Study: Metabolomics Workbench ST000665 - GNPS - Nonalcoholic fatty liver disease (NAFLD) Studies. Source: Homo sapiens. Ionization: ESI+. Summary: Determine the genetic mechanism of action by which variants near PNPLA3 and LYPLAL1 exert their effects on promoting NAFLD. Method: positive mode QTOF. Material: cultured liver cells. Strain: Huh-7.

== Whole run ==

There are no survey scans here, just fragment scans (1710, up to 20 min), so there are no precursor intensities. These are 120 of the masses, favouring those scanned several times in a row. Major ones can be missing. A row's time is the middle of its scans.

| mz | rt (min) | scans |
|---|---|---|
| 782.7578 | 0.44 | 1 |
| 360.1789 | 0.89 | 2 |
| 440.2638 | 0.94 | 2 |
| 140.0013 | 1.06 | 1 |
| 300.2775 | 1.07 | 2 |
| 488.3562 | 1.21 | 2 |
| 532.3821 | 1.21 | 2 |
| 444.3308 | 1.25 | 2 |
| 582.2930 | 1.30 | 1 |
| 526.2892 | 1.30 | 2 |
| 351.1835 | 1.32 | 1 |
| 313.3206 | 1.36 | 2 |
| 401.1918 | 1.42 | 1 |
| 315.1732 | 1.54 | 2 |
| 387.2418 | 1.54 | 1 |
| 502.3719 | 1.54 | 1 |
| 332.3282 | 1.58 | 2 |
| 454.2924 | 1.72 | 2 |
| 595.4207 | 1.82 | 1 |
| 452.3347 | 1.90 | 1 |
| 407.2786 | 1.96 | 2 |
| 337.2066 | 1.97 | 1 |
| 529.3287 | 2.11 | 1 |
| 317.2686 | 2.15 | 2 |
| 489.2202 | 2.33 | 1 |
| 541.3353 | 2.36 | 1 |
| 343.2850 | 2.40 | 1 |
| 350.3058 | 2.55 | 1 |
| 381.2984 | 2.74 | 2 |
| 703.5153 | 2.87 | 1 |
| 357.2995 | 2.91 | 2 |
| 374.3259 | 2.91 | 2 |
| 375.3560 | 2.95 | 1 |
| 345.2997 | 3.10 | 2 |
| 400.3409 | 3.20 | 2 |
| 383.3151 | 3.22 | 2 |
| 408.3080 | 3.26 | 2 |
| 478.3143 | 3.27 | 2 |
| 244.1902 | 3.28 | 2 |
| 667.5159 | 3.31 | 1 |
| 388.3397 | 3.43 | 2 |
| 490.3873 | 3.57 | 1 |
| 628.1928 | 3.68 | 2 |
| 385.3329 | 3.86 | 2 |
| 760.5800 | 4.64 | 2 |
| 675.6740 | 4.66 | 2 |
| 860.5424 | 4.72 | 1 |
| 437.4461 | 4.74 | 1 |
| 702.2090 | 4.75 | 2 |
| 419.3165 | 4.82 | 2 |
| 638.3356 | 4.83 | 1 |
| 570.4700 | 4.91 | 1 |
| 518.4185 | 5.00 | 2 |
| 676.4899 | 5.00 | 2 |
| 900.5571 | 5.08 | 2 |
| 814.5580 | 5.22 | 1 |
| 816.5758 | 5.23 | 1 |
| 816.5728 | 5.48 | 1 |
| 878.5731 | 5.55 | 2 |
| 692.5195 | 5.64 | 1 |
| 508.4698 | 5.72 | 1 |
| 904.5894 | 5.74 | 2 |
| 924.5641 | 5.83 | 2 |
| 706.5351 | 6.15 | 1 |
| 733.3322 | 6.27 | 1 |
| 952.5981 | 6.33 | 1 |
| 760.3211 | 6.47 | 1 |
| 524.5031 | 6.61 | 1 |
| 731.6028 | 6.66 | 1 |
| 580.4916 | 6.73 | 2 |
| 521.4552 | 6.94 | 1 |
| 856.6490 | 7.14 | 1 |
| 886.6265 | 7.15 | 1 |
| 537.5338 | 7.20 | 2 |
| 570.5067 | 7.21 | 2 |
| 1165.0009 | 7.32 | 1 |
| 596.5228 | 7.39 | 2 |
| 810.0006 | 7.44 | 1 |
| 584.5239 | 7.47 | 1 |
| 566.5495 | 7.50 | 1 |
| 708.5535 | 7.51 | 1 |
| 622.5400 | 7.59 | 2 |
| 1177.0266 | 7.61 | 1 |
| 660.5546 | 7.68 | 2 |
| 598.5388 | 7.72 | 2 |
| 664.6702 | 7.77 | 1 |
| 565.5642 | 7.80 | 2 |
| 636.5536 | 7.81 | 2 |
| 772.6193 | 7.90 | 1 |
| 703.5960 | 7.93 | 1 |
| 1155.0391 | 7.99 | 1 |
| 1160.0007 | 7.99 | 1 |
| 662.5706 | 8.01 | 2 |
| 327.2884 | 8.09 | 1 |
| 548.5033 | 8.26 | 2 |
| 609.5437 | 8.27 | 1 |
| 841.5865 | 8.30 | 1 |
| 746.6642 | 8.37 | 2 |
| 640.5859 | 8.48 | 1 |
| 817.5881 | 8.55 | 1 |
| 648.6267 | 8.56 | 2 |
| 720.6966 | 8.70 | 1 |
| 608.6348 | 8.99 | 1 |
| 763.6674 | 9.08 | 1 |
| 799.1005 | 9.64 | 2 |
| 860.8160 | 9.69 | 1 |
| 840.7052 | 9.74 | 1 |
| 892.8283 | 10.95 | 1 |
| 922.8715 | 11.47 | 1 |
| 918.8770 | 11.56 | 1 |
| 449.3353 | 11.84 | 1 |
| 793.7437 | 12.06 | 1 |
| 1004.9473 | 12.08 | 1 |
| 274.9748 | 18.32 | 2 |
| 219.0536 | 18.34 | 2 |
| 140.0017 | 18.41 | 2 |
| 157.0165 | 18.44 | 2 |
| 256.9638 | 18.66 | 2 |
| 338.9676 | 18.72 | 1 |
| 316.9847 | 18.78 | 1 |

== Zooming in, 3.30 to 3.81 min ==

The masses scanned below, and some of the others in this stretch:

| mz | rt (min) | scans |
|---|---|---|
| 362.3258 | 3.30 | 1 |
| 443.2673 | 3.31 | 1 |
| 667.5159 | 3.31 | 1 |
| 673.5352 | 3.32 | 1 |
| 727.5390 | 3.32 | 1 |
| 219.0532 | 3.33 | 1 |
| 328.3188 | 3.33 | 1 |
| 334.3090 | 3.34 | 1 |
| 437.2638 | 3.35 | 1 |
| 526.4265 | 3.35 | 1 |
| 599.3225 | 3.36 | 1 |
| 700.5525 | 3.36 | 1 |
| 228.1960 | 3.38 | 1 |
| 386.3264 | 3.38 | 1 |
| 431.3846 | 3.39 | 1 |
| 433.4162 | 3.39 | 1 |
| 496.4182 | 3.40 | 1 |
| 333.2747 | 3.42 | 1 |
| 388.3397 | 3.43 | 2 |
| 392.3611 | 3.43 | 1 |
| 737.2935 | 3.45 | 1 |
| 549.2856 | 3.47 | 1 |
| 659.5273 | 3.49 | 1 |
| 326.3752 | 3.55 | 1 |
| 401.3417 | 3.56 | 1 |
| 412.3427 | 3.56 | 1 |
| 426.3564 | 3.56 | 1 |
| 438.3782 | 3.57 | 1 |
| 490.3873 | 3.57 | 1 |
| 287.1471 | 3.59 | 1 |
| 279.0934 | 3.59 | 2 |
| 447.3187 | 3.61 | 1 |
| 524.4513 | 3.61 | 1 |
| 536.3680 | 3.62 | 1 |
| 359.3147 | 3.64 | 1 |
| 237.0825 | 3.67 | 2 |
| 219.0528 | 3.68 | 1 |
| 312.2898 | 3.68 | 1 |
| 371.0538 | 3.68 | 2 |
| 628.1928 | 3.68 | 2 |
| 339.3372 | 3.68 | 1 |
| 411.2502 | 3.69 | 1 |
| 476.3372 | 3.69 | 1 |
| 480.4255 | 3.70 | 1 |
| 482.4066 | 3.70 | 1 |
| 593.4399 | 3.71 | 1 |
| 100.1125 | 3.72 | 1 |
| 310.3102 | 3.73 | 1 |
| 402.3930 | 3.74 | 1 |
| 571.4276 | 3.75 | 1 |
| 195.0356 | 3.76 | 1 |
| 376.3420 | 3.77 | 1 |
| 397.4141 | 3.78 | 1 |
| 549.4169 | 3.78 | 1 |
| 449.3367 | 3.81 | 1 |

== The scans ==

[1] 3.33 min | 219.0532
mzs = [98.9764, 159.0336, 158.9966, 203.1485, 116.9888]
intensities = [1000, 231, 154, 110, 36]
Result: Likely metal adduct ion. Confidence 0.60.

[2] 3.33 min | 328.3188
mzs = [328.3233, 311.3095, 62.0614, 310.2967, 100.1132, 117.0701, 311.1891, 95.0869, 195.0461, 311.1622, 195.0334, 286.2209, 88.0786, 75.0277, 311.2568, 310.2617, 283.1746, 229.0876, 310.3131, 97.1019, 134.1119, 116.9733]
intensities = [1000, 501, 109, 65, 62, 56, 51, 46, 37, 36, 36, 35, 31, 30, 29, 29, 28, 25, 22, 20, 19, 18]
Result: Best ion formula, uncertain: C20H42NO2+.

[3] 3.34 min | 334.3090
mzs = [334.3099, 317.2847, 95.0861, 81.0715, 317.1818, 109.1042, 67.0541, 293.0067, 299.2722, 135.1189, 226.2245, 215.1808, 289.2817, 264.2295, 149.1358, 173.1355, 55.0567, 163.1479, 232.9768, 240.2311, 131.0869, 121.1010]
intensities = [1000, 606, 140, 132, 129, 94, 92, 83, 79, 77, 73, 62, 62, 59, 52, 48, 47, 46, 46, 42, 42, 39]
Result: Composition C22H40NO+; not identified further. A better scan would help confirm this. Confidence 0.90.
Peaks:
- 67.0541: C5H7+
- 95.0861: C7H11+
- 121.1010: C9H13+
- 163.1479: C12H19+ (C10H21NO lost)
- 240.2311: C15H30NO+ (C7H10 lost)
- 299.2722: C22H35+ (H2O + NH3 lost)
- 317.2847: C22H37O+ (NH3 lost)
- 334.3099: precursor

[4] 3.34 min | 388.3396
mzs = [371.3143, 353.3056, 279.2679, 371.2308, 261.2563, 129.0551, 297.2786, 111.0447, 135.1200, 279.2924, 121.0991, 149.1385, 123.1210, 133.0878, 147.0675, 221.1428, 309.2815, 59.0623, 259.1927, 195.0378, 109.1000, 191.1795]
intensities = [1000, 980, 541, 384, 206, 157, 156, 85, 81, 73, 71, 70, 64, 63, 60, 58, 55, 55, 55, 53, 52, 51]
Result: A weak lead: MG 19:1, C22H42O4, [M+NH4]+. Confidence 0.82.
Peaks:
- 109.1000: C8H13+
- 111.0447: C6H7O2+
- 129.0551: C6H9O3+
- 191.1795: C14H23+
- 261.2563: C19H33+
- 279.2679: C19H35O+
- 297.2786: C19H37O2+ (C3H9NO2 lost)
- 353.3056: C22H41O3+ (H2O + NH3 lost)
- 371.3143: C22H43O4+ (NH3 lost)

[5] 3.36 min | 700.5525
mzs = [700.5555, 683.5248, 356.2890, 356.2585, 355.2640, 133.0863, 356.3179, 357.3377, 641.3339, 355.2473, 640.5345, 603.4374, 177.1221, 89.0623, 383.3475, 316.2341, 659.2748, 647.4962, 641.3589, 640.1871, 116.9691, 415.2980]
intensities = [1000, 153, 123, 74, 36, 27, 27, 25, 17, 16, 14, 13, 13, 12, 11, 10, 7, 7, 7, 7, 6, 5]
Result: Best ion formula, uncertain: C36H78NO11+. A better scan would help confirm this.

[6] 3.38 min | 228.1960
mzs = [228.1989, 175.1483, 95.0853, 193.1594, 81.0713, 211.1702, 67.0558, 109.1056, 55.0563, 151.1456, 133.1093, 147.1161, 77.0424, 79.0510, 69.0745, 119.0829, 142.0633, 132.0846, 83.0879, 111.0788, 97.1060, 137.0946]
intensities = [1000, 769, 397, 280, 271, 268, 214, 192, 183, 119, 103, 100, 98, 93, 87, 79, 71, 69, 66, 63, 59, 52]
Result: Precursor loses NH3 to 211.1702, H2O + NH3 to 193.1594. Tentative formulas, best first: C13H26NO2+ 0.59. Top candidate: [M+H]+ of C13H25NO2. Under C13H26NO2+: peaks explained: 211.1702 C13H23O2+, 193.1594 C13H21O+, 175.1483 C13H19+, 147.1161 C11H15+, 95.0853 C7H11+. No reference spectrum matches.

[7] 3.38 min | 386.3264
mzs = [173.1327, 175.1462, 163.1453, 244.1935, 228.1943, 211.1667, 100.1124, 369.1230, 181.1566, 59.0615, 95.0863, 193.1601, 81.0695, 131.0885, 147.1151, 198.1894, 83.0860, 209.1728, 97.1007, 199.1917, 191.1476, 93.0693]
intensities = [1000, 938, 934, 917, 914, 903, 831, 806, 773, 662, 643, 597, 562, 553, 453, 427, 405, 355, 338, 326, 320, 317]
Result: By mass alone: 173.1327 C13H17+, 100.1124 C6H14N+, 97.1007 C7H13+, 95.0863 C7H11+, 93.0693 C7H9+, 83.0860 C6H11+, 81.0695 C6H9+, 59.0615 C2H7N2+. Formula: undetermined. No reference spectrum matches.

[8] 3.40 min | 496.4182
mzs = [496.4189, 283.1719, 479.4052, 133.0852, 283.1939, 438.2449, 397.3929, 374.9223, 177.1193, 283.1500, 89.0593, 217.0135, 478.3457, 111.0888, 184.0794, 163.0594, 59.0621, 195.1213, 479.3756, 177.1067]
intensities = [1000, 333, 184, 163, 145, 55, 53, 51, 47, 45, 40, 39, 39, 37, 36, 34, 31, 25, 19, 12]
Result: C26H58NO7+; most likely C26H54O7 as [M+NH4]+. No structure assigned.

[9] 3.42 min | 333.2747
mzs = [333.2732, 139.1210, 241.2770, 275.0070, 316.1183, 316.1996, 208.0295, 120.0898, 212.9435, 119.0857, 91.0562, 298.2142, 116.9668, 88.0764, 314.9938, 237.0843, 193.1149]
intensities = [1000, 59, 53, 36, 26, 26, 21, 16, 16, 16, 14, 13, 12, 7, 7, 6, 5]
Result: By mass alone: 119.0857 C9H11+, 88.0764 C4H10NO+. Formula: undetermined. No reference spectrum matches.

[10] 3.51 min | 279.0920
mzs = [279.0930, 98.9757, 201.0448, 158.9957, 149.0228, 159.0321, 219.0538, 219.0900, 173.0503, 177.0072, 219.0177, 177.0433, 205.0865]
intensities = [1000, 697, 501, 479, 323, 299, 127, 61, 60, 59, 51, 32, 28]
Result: Composition C18H16OP+; not identified further. Some main peaks are unassigned, so the spectrum may be mixed.

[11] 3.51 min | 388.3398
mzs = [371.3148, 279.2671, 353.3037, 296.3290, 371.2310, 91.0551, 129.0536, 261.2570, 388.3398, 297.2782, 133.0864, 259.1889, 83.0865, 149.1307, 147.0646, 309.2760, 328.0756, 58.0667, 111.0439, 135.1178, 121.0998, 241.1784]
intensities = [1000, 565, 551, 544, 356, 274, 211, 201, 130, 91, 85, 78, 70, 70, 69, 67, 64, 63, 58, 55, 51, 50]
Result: Precursor ion composition C22H46NO4+; no structure assigned.
Peaks:
- 83.0865: C6H11+
- 91.0551: C7H7+
- 111.0439: C6H7O2+
- 129.0536: C6H9O3+
- 135.1178: C10H15+
- 147.0646: C6H11O4+
- 259.1889: C14H27O4+ (C8H19N lost)
- 261.2570: C19H33+
- 279.2671: C19H35O+
- 296.3290: C20H42N+ (C2H4O4 lost)
- 297.2782: C19H37O2+ (C3H9NO2 lost)
- 353.3037: C22H41O3+ (H2O + NH3 lost)
- 371.3148: C22H43O4+ (NH3 lost)
- 388.3398: precursor

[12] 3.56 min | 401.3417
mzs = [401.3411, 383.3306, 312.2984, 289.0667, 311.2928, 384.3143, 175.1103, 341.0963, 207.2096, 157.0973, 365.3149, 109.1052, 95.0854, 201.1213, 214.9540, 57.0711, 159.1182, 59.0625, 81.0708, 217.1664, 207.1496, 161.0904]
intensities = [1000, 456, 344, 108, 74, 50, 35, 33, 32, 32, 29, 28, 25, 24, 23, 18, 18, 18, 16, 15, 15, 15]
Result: C27H45O2+; most likely C27H44O2 as [M+H]+. No structure assigned. Confidence 0.82. Likely class: Steroids and steroid derivatives. A better scan would help confirm this.
Ranked candidates for C27H44O2 [M+H]+:
- alfacalcidol, C=C1C(=CC=C2CCCC3(C)C2CCC3C(C)CCCC(C)C)CC(O)CC1O (0.23)
- cholesta-5,7-dien-3beta,25-diol, CC(CCCC(C)(C)O)C1CCC2C3=CC=C4CC(O)CCC4(C)C3CCC21C (0.05)
- 7-Dehydrocholesterol 5,6-oxide, CC(C)CCCC(C)C1CCC2C3=CC4OC45CC(O)CCC5(C)C3CCC21C (0.04)
- other (0.68)
Peaks:
- 95.0854: C7H11+
- 207.2096: C15H27+ (C12H18O2 lost)
- 311.2928: C20H39O2+ (C7H6 lost)
- 383.3306: C27H43O+ (H2O lost)
- 401.3411: precursor

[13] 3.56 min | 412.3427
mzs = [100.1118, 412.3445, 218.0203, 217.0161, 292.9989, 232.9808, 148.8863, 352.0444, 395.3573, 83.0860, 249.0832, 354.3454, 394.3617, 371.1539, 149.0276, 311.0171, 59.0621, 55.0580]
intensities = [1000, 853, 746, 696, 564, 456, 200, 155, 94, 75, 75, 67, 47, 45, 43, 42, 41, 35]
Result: By mass alone: 100.1118 C6H14N+, 83.0860 C6H11+. Formula: undetermined. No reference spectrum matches.

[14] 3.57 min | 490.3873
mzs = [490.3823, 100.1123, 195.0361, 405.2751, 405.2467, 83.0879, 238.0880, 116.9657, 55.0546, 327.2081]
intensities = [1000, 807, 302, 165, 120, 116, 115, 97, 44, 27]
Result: By mass alone: 100.1123 C6H14N+, 55.0546 C4H7+. Formula: undetermined. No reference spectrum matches.

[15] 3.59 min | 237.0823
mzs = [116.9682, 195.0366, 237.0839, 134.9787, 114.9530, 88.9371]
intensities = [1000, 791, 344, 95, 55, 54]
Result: Likely inorganic or metal-containing ion. Confidence 0.93.

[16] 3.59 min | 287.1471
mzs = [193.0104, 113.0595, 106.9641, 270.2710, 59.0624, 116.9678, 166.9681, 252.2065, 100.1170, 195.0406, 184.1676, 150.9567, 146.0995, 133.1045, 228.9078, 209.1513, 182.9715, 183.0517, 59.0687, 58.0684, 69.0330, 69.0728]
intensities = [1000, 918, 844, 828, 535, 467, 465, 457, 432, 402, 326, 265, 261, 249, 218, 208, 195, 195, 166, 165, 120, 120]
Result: Best ion formula, uncertain: C14H23O6+. The call may need more than this one scan.

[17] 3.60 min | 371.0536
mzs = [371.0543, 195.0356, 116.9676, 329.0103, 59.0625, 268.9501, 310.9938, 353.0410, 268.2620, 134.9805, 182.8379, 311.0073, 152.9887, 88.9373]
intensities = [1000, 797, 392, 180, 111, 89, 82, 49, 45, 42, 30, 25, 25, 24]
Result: Likely metal adduct ion. Confidence 0.78.

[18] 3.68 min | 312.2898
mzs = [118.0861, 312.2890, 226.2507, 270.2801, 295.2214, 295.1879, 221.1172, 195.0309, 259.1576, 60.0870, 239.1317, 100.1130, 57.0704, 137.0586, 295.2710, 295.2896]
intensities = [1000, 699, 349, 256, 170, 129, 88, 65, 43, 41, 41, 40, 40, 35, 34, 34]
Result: Best ion formula, uncertain: C19H38NO2+. A better scan would help confirm this. Confidence 0.88.
Peaks:
- 118.0861: C5H12NO2+ (C14H26 lost)
- 270.2801: C17H36NO+ (C2H2O lost)
- 312.2890: precursor

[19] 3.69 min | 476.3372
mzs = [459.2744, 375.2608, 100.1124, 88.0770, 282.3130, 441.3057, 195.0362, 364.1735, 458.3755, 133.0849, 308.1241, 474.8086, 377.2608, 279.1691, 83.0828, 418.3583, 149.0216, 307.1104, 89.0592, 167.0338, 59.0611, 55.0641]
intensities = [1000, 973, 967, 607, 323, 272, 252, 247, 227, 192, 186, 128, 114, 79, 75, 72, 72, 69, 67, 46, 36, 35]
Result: By mass alone: 100.1124 C6H14N+, 89.0592 C4H9O2+. Formula: undetermined. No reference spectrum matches.

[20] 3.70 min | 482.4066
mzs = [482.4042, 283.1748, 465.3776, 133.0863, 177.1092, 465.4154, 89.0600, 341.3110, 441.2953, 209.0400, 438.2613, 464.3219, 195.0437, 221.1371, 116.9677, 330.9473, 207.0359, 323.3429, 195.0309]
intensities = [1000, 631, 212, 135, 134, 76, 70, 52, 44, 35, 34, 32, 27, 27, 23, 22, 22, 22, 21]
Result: C25H56NO7+; most likely C25H52O7 as [M+NH4]+. No structure assigned. Confidence 0.90. Likely class: Organooxygen compounds.
Ranked candidates for C25H52O7 [M+NH4]+:
- CCCCCCCCCCCCCOCCOCCOCCOCCOCCOCCO (0.19)
- CCCCCCCCCCCC(C)OCCOCCOCCOCCOCCOCCO (in silico) (0.10)
- other (0.71)
Peaks:
- 283.1748: C12H27O7+ (C13H29N lost)
- 465.3776: C25H53O7+ (NH3 lost)
- 482.4042: precursor

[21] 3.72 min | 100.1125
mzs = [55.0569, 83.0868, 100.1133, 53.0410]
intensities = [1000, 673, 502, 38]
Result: Composition C6H14N+; not identified further.

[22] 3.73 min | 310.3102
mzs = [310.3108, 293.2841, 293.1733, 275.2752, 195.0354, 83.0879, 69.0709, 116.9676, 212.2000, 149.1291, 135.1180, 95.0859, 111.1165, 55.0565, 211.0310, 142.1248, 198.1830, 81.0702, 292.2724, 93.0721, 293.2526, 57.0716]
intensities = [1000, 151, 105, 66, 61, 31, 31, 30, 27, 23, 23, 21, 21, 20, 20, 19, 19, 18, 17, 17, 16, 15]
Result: A weak lead: FA 20:1 amide, C20H39NO, [M+H]+.

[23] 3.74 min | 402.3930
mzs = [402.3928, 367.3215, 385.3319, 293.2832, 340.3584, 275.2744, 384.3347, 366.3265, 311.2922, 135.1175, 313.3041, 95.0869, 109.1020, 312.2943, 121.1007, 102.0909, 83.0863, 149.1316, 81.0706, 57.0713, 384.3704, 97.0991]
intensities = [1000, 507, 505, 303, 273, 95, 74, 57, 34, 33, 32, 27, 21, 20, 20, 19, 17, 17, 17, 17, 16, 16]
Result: Composition C24H52NO3+; not identified further. A better scan would help confirm this.

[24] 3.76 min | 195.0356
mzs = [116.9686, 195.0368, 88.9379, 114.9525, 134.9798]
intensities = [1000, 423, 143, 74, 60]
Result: Likely inorganic or metal-containing ion. Confidence 0.80.

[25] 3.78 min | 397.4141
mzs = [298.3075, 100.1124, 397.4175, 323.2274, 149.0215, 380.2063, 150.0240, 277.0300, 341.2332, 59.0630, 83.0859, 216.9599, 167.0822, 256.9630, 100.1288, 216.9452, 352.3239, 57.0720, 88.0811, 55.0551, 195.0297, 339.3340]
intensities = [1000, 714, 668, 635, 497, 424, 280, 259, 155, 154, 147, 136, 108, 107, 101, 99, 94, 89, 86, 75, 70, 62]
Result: By mass alone: 100.1124 C6H14N+, 83.0859 C6H11+, 55.0551 C4H7+. Formula: undetermined. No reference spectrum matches.

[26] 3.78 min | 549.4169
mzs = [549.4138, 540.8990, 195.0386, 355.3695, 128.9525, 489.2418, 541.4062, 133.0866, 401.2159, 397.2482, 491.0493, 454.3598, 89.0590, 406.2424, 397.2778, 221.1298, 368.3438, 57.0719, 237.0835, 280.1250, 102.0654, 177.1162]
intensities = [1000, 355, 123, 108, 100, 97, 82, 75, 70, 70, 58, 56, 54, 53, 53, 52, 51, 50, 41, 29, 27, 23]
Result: By mass alone: 133.0866 C6H13O3+, 102.0654 C3H8N3O+, 89.0590 C4H9O2+. Often a marker: 133.0866 (polyethylene glycol unit), 89.0590 (polyethylene glycol unit); isomers are possible. Formula: undetermined. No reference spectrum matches.

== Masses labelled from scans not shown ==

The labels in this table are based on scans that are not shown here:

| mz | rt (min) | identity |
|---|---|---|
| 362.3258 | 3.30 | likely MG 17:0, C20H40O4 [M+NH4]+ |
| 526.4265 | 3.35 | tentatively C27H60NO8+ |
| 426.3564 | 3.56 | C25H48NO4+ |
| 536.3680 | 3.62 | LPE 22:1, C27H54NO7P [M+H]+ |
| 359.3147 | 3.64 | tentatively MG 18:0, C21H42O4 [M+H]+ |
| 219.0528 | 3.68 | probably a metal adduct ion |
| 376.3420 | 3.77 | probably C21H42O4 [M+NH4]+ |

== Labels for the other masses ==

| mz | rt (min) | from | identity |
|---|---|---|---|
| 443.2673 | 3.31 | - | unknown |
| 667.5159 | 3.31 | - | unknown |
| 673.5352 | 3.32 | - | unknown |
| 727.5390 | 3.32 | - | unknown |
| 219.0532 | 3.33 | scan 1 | probably a metal adduct ion |
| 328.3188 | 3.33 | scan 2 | tentatively C20H42NO2+ |
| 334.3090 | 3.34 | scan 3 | probably C22H40NO+ |
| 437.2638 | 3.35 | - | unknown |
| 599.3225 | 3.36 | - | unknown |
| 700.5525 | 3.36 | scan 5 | tentatively C36H78NO11+ |
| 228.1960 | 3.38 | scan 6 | unknown |
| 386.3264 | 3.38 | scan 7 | unknown |
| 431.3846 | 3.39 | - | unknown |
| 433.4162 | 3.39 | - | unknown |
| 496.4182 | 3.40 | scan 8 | probably C26H54O7 [M+NH4]+ |
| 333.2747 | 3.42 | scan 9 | unknown |
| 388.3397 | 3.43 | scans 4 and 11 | tentatively MG 19:1, C22H42O4 [M+NH4]+ |
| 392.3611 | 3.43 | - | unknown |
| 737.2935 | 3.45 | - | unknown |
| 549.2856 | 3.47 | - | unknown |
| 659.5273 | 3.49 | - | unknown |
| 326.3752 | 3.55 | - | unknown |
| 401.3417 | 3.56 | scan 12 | probably C27H44O2 [M+H]+ |
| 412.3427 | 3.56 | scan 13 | unknown |
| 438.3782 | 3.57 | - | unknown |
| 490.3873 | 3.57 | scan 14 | unknown |
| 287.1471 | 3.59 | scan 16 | tentatively C14H23O6+ |
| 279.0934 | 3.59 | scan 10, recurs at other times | probably C18H16OP+ (the spectrum may be mixed) (perhaps background, or a peak's tail) |
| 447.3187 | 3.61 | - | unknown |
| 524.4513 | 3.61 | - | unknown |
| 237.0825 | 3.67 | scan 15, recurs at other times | probably an inorganic or metal-containing ion (perhaps background, or a peak's tail) |
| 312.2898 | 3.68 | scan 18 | tentatively C19H38NO2+ |
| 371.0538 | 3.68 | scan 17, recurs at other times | probably a metal adduct ion (perhaps background, or a peak's tail) |
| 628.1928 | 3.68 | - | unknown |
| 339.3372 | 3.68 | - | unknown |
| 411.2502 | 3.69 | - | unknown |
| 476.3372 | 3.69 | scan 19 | unknown |
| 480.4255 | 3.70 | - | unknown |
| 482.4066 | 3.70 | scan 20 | probably C25H52O7 [M+NH4]+ |
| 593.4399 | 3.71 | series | likely an ethoxylated polymer, one of a series with steps of C2H4O |
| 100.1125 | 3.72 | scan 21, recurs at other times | probably C6H14N+ (perhaps background, or a peak's tail) |
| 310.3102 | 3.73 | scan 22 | tentatively FA 20:1 amide, C20H39NO [M+H]+ |
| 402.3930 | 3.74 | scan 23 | probably C24H52NO3+ |
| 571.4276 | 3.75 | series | likely an ethoxylated polymer, one of a series with steps of C2H4O |
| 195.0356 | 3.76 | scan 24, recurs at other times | probably an inorganic or metal-containing ion (perhaps background, or a peak's tail) |
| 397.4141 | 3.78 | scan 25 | unknown |
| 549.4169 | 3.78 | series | likely an ethoxylated polymer, one of a series with steps of C2H4O |
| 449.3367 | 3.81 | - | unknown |